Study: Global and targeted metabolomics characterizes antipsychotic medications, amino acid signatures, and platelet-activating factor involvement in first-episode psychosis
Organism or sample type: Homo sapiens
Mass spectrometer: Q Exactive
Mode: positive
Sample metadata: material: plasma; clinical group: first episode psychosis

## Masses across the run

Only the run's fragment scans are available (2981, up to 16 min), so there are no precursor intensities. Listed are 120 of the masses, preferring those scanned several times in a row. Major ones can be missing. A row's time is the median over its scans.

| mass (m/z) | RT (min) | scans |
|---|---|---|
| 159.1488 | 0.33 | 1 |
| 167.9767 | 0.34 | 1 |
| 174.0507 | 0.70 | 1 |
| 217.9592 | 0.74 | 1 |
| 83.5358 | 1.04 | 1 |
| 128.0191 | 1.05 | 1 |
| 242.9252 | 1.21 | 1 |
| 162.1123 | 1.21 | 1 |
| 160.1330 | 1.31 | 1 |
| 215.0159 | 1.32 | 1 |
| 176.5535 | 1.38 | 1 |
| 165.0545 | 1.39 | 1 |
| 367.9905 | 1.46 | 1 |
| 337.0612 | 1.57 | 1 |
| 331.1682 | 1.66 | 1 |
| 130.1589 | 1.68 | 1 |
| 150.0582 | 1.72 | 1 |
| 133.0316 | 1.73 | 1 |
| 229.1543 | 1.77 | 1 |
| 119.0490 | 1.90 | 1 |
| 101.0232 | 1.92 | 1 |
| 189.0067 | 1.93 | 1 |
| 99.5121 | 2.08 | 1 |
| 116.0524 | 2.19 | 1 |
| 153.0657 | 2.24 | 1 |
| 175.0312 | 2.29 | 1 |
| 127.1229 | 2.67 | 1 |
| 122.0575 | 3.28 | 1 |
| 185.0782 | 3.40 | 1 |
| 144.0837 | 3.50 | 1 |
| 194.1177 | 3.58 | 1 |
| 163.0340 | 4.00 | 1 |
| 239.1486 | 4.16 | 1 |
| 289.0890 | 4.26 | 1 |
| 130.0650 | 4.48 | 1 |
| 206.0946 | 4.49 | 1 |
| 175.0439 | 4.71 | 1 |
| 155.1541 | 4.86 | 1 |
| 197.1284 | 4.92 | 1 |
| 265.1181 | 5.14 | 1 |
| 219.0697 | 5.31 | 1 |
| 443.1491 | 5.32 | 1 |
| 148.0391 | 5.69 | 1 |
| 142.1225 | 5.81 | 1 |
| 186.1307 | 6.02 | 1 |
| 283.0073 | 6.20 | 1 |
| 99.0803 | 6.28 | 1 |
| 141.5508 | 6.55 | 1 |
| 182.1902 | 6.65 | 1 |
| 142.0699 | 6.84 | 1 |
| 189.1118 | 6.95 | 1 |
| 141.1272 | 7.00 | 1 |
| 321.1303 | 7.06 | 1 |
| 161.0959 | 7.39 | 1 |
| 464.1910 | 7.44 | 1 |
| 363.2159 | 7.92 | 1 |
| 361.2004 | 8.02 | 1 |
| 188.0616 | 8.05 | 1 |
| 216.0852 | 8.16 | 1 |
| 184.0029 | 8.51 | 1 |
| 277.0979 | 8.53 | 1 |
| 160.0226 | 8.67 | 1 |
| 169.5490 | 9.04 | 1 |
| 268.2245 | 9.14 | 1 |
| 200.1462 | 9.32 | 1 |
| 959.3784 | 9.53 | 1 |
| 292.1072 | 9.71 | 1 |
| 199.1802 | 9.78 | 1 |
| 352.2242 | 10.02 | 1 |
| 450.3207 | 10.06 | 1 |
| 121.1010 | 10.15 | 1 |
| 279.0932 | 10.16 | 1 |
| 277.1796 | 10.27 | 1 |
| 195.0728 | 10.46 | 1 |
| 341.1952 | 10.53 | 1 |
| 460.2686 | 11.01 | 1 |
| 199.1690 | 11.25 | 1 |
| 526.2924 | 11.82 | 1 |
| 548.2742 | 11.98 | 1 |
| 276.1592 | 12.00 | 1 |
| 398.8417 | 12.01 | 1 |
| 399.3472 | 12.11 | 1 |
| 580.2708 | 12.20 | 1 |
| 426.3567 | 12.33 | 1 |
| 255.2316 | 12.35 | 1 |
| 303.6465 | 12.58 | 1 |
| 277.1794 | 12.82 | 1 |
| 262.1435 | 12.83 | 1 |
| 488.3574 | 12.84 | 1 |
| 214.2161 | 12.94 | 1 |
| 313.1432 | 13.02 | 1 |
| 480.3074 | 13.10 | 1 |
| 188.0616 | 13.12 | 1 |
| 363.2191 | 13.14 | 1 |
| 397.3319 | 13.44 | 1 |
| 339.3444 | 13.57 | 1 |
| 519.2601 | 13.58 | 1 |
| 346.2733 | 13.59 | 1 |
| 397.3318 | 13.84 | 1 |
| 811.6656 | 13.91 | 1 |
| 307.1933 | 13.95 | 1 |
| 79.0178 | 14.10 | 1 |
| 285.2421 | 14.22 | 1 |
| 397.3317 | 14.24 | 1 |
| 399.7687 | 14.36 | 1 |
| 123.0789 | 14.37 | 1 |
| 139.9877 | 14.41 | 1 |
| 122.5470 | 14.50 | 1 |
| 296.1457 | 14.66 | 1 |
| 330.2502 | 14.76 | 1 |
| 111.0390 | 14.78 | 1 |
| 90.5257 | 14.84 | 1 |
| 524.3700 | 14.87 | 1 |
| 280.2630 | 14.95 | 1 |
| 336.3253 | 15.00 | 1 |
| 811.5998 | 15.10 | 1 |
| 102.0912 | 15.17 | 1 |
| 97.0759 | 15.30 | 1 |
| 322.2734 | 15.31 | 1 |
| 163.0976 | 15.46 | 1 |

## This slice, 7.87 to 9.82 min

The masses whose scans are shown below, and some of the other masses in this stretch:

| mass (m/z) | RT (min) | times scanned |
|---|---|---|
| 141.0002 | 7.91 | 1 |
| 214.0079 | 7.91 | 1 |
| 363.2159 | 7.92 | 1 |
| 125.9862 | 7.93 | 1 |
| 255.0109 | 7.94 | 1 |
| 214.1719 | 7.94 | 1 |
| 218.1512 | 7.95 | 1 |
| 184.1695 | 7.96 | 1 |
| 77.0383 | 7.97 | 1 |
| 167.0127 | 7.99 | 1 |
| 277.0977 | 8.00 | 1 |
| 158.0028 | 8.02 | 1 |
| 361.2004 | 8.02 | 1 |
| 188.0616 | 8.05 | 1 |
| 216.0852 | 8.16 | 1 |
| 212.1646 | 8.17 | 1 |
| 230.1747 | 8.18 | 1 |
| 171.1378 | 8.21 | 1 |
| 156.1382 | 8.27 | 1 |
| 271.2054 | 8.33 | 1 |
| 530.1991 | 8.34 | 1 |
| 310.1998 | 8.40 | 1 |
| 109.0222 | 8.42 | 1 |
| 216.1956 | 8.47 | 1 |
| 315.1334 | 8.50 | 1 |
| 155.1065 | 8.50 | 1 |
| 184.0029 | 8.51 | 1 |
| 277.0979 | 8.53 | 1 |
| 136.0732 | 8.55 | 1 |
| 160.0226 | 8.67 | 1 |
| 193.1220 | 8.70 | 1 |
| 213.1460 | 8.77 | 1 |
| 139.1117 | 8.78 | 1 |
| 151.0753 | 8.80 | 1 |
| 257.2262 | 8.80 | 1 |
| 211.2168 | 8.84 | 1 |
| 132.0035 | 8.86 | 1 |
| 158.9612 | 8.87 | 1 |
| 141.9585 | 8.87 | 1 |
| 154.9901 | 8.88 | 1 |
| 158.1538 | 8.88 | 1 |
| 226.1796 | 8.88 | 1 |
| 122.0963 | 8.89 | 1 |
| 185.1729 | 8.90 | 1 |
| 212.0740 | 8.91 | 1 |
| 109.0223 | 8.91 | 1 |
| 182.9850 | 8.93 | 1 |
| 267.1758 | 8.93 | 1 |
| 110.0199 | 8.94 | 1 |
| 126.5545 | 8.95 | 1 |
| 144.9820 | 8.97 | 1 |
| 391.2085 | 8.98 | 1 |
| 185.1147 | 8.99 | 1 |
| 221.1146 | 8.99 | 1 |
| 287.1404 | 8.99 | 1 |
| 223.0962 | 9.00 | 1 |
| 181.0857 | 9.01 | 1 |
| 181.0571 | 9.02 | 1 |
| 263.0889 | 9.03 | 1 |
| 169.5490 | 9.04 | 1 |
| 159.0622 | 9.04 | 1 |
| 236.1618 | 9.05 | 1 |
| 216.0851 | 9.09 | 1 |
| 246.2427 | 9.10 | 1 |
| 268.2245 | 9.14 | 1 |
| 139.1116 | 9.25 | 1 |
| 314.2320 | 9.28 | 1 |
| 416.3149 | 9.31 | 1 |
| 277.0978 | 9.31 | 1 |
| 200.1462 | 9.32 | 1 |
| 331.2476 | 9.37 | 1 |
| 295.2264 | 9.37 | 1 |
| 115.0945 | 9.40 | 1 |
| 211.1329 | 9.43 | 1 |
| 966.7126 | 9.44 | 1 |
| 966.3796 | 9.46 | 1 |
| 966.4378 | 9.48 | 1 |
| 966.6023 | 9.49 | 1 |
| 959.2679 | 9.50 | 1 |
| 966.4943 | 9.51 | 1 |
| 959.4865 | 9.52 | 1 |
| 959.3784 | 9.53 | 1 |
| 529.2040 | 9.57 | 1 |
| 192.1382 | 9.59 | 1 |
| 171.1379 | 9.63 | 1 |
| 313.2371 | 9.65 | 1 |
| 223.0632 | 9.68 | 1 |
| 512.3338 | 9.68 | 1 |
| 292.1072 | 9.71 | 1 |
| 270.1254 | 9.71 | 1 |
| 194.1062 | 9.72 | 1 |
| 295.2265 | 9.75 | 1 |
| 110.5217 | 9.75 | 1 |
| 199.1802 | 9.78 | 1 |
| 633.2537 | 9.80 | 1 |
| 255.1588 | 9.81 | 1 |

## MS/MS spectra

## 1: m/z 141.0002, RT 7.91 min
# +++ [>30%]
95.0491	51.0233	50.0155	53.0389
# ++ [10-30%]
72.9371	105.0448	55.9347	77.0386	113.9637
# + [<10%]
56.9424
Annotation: Ion formula C6H5O2S+; adduct and structure open. Possibly formed in the source. Much of the strong signal is not assigned to this ion.

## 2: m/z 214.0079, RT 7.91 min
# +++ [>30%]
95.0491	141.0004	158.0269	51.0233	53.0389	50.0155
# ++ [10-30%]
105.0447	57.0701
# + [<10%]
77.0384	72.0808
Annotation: Tentative formulas, best first: C8H9NO2PS+, score 0.18.

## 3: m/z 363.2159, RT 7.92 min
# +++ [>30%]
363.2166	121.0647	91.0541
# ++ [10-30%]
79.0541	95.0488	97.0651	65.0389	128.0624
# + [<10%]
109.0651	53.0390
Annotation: Tentatively 18-hydroxycorticosterone, CC12CCC(=O)C=C1CCC1C2C(O)CC2(CO)C(C(=O)CO)CCC12 or a related isomer (C21H30O5, [M+H]+). Likely class: Steroids and steroid derivatives.
Peaks: 53.0390 C4H5+; 65.0389 C5H5+; 79.0541 C6H7+; 91.0541 C7H7+; 95.0488 C6H7O+; 97.0651 C6H9O+; 109.0651 C7H9O+; 121.0647 C8H9O+; 128.0624 C10H8+•; 363.2166 precursor

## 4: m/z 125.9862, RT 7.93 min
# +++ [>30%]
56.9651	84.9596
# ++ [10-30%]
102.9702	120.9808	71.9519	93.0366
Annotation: Likely inorganic or metal-containing ion.

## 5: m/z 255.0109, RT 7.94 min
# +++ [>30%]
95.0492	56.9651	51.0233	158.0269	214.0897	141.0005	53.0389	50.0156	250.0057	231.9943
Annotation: Small ions: 53.0389 C4H5+, 51.0233 C4H3+.

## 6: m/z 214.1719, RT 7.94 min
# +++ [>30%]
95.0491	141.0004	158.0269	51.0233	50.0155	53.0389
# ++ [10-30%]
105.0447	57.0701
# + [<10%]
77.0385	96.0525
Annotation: No annotation.

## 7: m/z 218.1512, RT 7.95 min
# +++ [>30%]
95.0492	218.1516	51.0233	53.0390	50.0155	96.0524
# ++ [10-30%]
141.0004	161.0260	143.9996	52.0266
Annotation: C12H21NNaO+; most likely C12H21NO as [M+Na]+. No structure assigned. This ion alone may not settle the call.
Peaks: 50.0155 C4H2+•; 51.0233 C4H3+; 53.0390 C4H5+; 95.0492 C6H7O+; 218.1516 precursor

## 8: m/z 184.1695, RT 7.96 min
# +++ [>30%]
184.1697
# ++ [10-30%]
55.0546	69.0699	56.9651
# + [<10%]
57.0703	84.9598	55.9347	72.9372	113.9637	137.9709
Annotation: Ion formula C11H22NO+; adduct and structure open.

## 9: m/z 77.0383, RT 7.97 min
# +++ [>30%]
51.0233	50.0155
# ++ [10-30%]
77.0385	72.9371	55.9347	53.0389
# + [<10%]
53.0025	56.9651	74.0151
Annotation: Ion formula probably C6H5+. Possibly formed in the source.
Peaks: 50.0155 C4H2+•; 51.0233 C4H3+; 77.0385 precursor

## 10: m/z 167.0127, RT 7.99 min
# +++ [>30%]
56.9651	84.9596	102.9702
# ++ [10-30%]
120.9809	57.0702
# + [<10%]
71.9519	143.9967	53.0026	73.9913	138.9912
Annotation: Likely inorganic or metal-containing ion.

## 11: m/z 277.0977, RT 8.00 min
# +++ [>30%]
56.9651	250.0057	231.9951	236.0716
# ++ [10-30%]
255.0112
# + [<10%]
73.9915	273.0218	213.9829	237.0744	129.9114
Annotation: Likely calcium adduct ion: CaC14H18N2Na+.

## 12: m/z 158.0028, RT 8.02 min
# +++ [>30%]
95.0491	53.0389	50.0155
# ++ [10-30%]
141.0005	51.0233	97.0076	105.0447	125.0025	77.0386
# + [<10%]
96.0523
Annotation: No confident match or formula.

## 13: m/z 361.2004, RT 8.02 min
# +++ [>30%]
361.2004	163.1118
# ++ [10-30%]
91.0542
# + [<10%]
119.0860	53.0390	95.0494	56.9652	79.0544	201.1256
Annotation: C21H29O5+; most likely C21H28O5 as [M+H]+. No structure assigned.
Chance of each structure for C21H28O5 [M+H]+: Cinerin ii, CC=CCC1=C(C)C(OC(=O)C2C(C=C(C)C(=O)OC)C2(C)C)CC1=O: 0.23; Cortisone, CC12CCC(=O)C=C1CCC1C2C(=O)CC2(C)C1CCC2(O)C(=O)CO: 0.14; C=CC=CCC1C(=O)CC(OC(=O)C2C(C=C(C)C(=O)O)C2(C)C)C1C (in silico): 0.05; CCC1(OC(=O)C2C3CC4C(OC(=O)C42)C3O)C2CC3CC(C2)CC1C3: 0.03; other: 0.55
Peaks: 53.0390 C4H5+; 79.0544 C6H7+; 91.0542 C7H7+; 95.0494 C6H7O+; 119.0860 C9H11+; 163.1118 C11H15O+; 361.2004 precursor

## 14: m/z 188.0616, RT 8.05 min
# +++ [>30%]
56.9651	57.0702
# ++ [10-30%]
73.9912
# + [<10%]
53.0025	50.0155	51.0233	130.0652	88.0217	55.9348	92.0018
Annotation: Unknown.

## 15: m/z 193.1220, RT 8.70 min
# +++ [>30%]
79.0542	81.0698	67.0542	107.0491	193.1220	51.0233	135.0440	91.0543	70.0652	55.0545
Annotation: Small ions: 107.0491 C7H7O+, 91.0543 C7H7+, 81.0698 C6H9+, 79.0542 C6H7+, 70.0652 C4H8N+, 67.0542 C5H7+, 55.0545 C4H7+, 51.0233 C4H3+. Possible markers: 91.0543 (benzyl or tropylium), 70.0652 (proline immonium).

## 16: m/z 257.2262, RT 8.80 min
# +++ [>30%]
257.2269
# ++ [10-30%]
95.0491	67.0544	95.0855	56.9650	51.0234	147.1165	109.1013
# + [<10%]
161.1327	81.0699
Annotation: Ion formula C19H29+; adduct and structure open.
Chance of each structure: Androstane-3,17-diol, CC12CCC3C(CCC4CC(O)CCC43C)C1CCC2O as [M+H-2H2O]+: 0.20; CC12C=CCC1C1CC=C3CCCCC3(C)C1CC2 as [M+H]+: 0.12; Androstenol, CC12C=CCC1C1CCC3CC(O)CCC3(C)C1CC2 as [M+H-H2O]+: 0.09; CC12CCCC=C1CCC1C2CCC2(C)C(O)CCC12 as [M+H-H2O]+: 0.06; CC12CCCC1C1C(O)C=C3CCCCC3(C)C1CC2 as [M+H-H2O]+: 0.05; other: 0.48
Peaks: 51.0234 C4H3+; 67.0544 C5H7+; 81.0699 C6H9+; 95.0855 C7H11+; 109.1013 C8H13+; 147.1165 C11H15+; 161.1327 C12H17+; 257.2269 precursor

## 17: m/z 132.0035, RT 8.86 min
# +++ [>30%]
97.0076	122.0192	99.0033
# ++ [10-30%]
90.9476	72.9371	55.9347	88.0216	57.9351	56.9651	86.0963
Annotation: Likely inorganic or metal-containing ion. A better scan would help confirm this.

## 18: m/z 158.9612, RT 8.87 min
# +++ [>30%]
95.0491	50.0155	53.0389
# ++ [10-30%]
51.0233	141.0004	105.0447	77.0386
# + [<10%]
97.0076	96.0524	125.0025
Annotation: Not annotated.

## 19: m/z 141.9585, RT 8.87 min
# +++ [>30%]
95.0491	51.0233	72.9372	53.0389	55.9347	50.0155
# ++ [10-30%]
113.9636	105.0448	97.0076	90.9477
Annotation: Likely iron adduct ion: FeC3H4NO2+.

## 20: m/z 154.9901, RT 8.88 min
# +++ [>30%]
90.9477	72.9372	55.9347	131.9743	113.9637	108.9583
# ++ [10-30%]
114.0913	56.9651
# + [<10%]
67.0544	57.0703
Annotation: Likely inorganic or metal-containing ion.

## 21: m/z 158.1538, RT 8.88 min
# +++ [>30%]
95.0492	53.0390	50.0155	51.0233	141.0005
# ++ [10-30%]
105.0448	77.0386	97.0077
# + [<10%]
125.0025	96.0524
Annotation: Ion formula probably C9H20NO+. The call may need more than this one scan. Much of the strong signal is not assigned to this ion.

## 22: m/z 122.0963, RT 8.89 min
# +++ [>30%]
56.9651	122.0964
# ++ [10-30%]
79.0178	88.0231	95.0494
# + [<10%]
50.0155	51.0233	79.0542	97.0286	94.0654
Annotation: Ion formula C8H12N+; adduct and structure open. A better scan would help confirm this. Much of the strong signal is not assigned to this ion.

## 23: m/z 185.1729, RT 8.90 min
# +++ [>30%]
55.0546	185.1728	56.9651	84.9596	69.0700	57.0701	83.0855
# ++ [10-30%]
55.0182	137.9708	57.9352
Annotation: Ion formula probably C11H22NO+. The selected precursor is its M+1 isotope peak.

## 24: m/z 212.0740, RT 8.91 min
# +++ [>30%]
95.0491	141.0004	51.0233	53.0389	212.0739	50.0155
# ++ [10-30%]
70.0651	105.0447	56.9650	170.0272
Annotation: Ion formula probably C10H14NO2S+.
Chance of each structure for C10H13NO2S [M+H]+: 1-(benzenesulfonyl)pyrrolidine, O=S(=O)(c1ccccc1)N1CCCC1: 0.44; other: 0.56
Peaks: 50.0155 C4H2+•; 51.0233 C4H3+; 53.0389 C4H5+; 70.0651 C4H8N+; 95.0491 C6H7O+; 141.0004 C6H5O2S+; 170.0272 C7H8NO2S+; 212.0739 precursor

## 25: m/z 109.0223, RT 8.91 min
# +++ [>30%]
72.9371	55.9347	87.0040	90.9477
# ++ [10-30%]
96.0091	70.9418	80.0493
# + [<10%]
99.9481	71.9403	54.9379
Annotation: Likely inorganic or metal-containing ion.

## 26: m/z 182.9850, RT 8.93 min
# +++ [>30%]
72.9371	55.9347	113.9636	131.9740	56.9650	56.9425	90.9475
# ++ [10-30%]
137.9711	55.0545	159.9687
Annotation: Likely inorganic or metal-containing ion.

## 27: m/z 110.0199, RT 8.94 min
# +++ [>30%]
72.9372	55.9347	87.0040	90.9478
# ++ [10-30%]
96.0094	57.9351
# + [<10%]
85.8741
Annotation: Likely inorganic or metal-containing ion.

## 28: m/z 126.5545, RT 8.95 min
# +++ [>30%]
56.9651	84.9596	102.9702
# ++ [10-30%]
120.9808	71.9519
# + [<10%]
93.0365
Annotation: Likely inorganic or metal-containing ion.

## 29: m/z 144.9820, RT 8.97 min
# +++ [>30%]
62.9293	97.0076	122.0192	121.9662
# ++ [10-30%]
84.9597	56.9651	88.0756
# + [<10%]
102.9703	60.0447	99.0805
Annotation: Likely inorganic or metal-containing ion. A better scan would help confirm this.

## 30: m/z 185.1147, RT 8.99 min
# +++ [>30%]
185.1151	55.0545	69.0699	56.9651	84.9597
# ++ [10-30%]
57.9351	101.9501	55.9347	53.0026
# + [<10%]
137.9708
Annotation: Not annotated.

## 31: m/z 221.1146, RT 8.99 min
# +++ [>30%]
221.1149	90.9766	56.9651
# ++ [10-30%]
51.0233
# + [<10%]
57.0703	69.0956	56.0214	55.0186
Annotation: Small ions: 57.0703 C4H9+, 55.0186 C3H3O+, 51.0233 C4H3+.

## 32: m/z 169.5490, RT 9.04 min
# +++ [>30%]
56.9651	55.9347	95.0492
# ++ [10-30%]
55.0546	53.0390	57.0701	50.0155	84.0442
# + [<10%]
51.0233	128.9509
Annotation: No confident match or formula.

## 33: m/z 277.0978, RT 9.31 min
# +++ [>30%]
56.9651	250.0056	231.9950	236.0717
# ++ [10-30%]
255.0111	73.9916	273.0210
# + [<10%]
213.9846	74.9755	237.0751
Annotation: Likely calcium adduct ion: CaC14H18N2Na+.

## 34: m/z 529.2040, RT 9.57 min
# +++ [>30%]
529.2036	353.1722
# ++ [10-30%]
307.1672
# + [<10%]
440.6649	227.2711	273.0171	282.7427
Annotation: Ion formula probably C26H34NaO10+.
Peaks: 307.1672 C19H24NaO2+; 353.1722 C20H26NaO4+; 529.2036 precursor

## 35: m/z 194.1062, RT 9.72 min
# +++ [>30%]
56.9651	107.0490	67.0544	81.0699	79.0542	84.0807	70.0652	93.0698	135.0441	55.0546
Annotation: Small ions: 84.0807 C5H10N+, 70.0652 C4H8N+, 55.0546 C4H7+. Possible markers: 84.0807 (lysine or pipecolate immonium), 70.0652 (proline immonium).

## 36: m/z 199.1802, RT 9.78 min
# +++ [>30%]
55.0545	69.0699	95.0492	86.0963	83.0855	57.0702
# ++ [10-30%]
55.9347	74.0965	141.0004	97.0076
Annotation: C11H23N2O+; most likely C11H22N2O as [M+H]+. No structure assigned.
Peaks: 55.0545 C4H7+; 57.0702 C4H9+; 69.0699 C5H9+; 74.0965 C4H12N+; 83.0855 C6H11+; 86.0963 C5H12N+; 95.0492 C6H7O+

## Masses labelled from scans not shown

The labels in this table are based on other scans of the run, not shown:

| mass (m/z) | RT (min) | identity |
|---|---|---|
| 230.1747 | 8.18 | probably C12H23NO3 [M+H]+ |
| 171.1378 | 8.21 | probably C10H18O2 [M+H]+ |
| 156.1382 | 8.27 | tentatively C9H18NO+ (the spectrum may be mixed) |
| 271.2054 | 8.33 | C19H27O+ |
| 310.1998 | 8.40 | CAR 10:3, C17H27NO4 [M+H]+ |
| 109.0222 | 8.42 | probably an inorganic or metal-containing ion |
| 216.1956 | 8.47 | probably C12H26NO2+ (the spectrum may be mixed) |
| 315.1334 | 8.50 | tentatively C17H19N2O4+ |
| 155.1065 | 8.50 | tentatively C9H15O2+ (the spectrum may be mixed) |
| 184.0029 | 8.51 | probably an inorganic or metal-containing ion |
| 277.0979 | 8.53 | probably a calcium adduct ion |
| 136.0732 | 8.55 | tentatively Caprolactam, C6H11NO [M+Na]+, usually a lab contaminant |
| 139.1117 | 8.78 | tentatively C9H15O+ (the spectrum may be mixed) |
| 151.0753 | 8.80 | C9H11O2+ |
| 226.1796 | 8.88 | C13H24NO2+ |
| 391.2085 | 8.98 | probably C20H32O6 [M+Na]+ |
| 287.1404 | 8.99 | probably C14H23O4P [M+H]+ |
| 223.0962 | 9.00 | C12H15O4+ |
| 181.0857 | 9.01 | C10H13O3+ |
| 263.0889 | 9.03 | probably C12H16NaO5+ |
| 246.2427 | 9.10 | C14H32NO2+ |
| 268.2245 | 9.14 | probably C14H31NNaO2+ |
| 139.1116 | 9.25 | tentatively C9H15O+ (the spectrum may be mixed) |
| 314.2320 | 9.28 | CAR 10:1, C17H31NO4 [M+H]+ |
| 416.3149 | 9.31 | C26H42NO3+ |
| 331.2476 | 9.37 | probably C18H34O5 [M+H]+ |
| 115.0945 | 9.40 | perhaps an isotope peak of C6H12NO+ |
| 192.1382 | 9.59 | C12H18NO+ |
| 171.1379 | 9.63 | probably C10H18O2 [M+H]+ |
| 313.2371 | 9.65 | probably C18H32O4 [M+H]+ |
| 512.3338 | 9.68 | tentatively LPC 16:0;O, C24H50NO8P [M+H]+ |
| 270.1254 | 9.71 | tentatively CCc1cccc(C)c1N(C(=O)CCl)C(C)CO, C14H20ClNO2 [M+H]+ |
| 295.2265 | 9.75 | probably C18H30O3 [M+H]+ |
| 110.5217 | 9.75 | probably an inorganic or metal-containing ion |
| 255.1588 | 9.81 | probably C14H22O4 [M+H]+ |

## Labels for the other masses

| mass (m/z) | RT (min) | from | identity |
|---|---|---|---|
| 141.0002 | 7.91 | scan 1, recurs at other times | probably C6H5O2S+ (the spectrum may be mixed) (perhaps background, or a peak's tail) |
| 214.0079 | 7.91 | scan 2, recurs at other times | unlabelled (perhaps background, or a peak's tail) |
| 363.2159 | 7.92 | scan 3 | tentatively 18-hydroxycorticosterone or an isomer, C21H30O5 [M+H]+ |
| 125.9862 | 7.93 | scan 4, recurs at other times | probably an inorganic or metal-containing ion (perhaps background, or a peak's tail) |
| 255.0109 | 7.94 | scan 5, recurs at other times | unlabelled (perhaps background, or a peak's tail) |
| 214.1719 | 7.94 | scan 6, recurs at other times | unlabelled (perhaps background, or a peak's tail) |
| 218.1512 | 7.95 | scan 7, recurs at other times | probably C12H21NO [M+Na]+ (perhaps background, or a peak's tail) |
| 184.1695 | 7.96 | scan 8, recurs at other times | probably C11H22NO+ (perhaps background, or a peak's tail) |
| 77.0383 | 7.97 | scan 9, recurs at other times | tentatively C6H5+ (perhaps background, or a peak's tail) |
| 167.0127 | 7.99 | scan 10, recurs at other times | probably an inorganic or metal-containing ion (perhaps background, or a peak's tail) |
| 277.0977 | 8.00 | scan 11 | probably a calcium adduct ion |
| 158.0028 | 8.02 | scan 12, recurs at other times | unlabelled (perhaps background, or a peak's tail) |
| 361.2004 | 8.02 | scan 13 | probably C21H28O5 [M+H]+ |
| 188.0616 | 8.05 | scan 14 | unlabelled |
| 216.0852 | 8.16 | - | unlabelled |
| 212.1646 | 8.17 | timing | probably [M+H-H2O]+ of the molecule that gives 230.1747 (C12H23NO3) |
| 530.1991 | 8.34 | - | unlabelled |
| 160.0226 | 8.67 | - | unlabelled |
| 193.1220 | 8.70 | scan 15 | unlabelled |
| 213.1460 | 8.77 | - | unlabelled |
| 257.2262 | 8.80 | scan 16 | C19H29+ |
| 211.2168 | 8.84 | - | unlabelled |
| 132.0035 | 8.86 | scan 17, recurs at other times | probably an inorganic or metal-containing ion (perhaps background, or a peak's tail) |
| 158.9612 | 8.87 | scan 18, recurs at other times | unlabelled (perhaps background, or a peak's tail) |
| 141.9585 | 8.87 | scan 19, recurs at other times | probably an iron adduct ion (perhaps background, or a peak's tail) |
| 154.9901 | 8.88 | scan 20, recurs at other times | probably an inorganic or metal-containing ion (perhaps background, or a peak's tail) |
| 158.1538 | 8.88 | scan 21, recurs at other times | tentatively C9H20NO+ (the spectrum may be mixed) (perhaps background, or a peak's tail) |
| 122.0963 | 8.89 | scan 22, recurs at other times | probably C8H12N+ (the spectrum may be mixed) (perhaps background, or a peak's tail) |
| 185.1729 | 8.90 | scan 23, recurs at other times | perhaps an isotope peak of C11H22NO+ (perhaps background, or a peak's tail) |
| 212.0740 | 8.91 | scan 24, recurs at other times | tentatively C10H14NO2S+ (perhaps background, or a peak's tail) |
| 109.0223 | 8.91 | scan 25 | probably an inorganic or metal-containing ion |
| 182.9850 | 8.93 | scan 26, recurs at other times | probably an inorganic or metal-containing ion (perhaps background, or a peak's tail) |
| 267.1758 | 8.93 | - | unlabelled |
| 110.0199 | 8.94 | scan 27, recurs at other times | probably an inorganic or metal-containing ion (perhaps background, or a peak's tail) |
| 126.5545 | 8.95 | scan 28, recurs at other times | probably an inorganic or metal-containing ion (perhaps background, or a peak's tail) |
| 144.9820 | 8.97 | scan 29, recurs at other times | probably an inorganic or metal-containing ion (perhaps background, or a peak's tail) |
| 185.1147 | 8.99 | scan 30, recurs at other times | unlabelled (perhaps background, or a peak's tail) |
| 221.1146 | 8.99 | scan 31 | unlabelled |
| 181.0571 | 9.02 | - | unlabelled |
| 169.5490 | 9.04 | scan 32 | unlabelled |
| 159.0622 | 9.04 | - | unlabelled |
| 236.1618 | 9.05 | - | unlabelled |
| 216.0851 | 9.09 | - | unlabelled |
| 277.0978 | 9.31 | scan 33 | probably a calcium adduct ion |
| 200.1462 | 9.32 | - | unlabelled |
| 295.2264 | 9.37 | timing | probably [M+H-2H2O]+ of the molecule that gives 331.2476 (C18H34O5) |
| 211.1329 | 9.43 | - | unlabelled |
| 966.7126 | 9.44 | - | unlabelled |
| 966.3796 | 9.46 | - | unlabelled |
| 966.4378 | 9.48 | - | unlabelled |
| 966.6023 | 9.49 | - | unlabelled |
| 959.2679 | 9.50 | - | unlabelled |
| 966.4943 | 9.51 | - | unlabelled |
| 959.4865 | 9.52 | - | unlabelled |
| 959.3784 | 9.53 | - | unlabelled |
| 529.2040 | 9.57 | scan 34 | tentatively C26H34NaO10+ |
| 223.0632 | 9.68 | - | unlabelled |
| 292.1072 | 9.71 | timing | probably [M+Na]+ of the molecule that gives 270.1254 (tentatively CCc1cccc(C)c1N(C(=O)CCl)C(C)CO) |
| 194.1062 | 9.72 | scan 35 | unlabelled |
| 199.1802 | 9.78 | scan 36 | probably C11H22N2O [M+H]+ |
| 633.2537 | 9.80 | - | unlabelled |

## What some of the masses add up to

- At 8.18 min, 2 masses probably come from one molecule, C12H23NO3: 230.1747 [M+H]+ and 212.1646 [M+H-H2O]+.
- At 9.37 min, 2 masses probably come from one molecule, C18H34O5: 331.2476 [M+H]+ and 295.2264 [M+H-2H2O]+.
- At 9.71 min, 2 masses probably come from one molecule, tentatively CCc1cccc(C)c1N(C(=O)CCl)C(C)CO (C14H20ClNO2): 270.1254 [M+H]+ and 292.1072 [M+Na]+.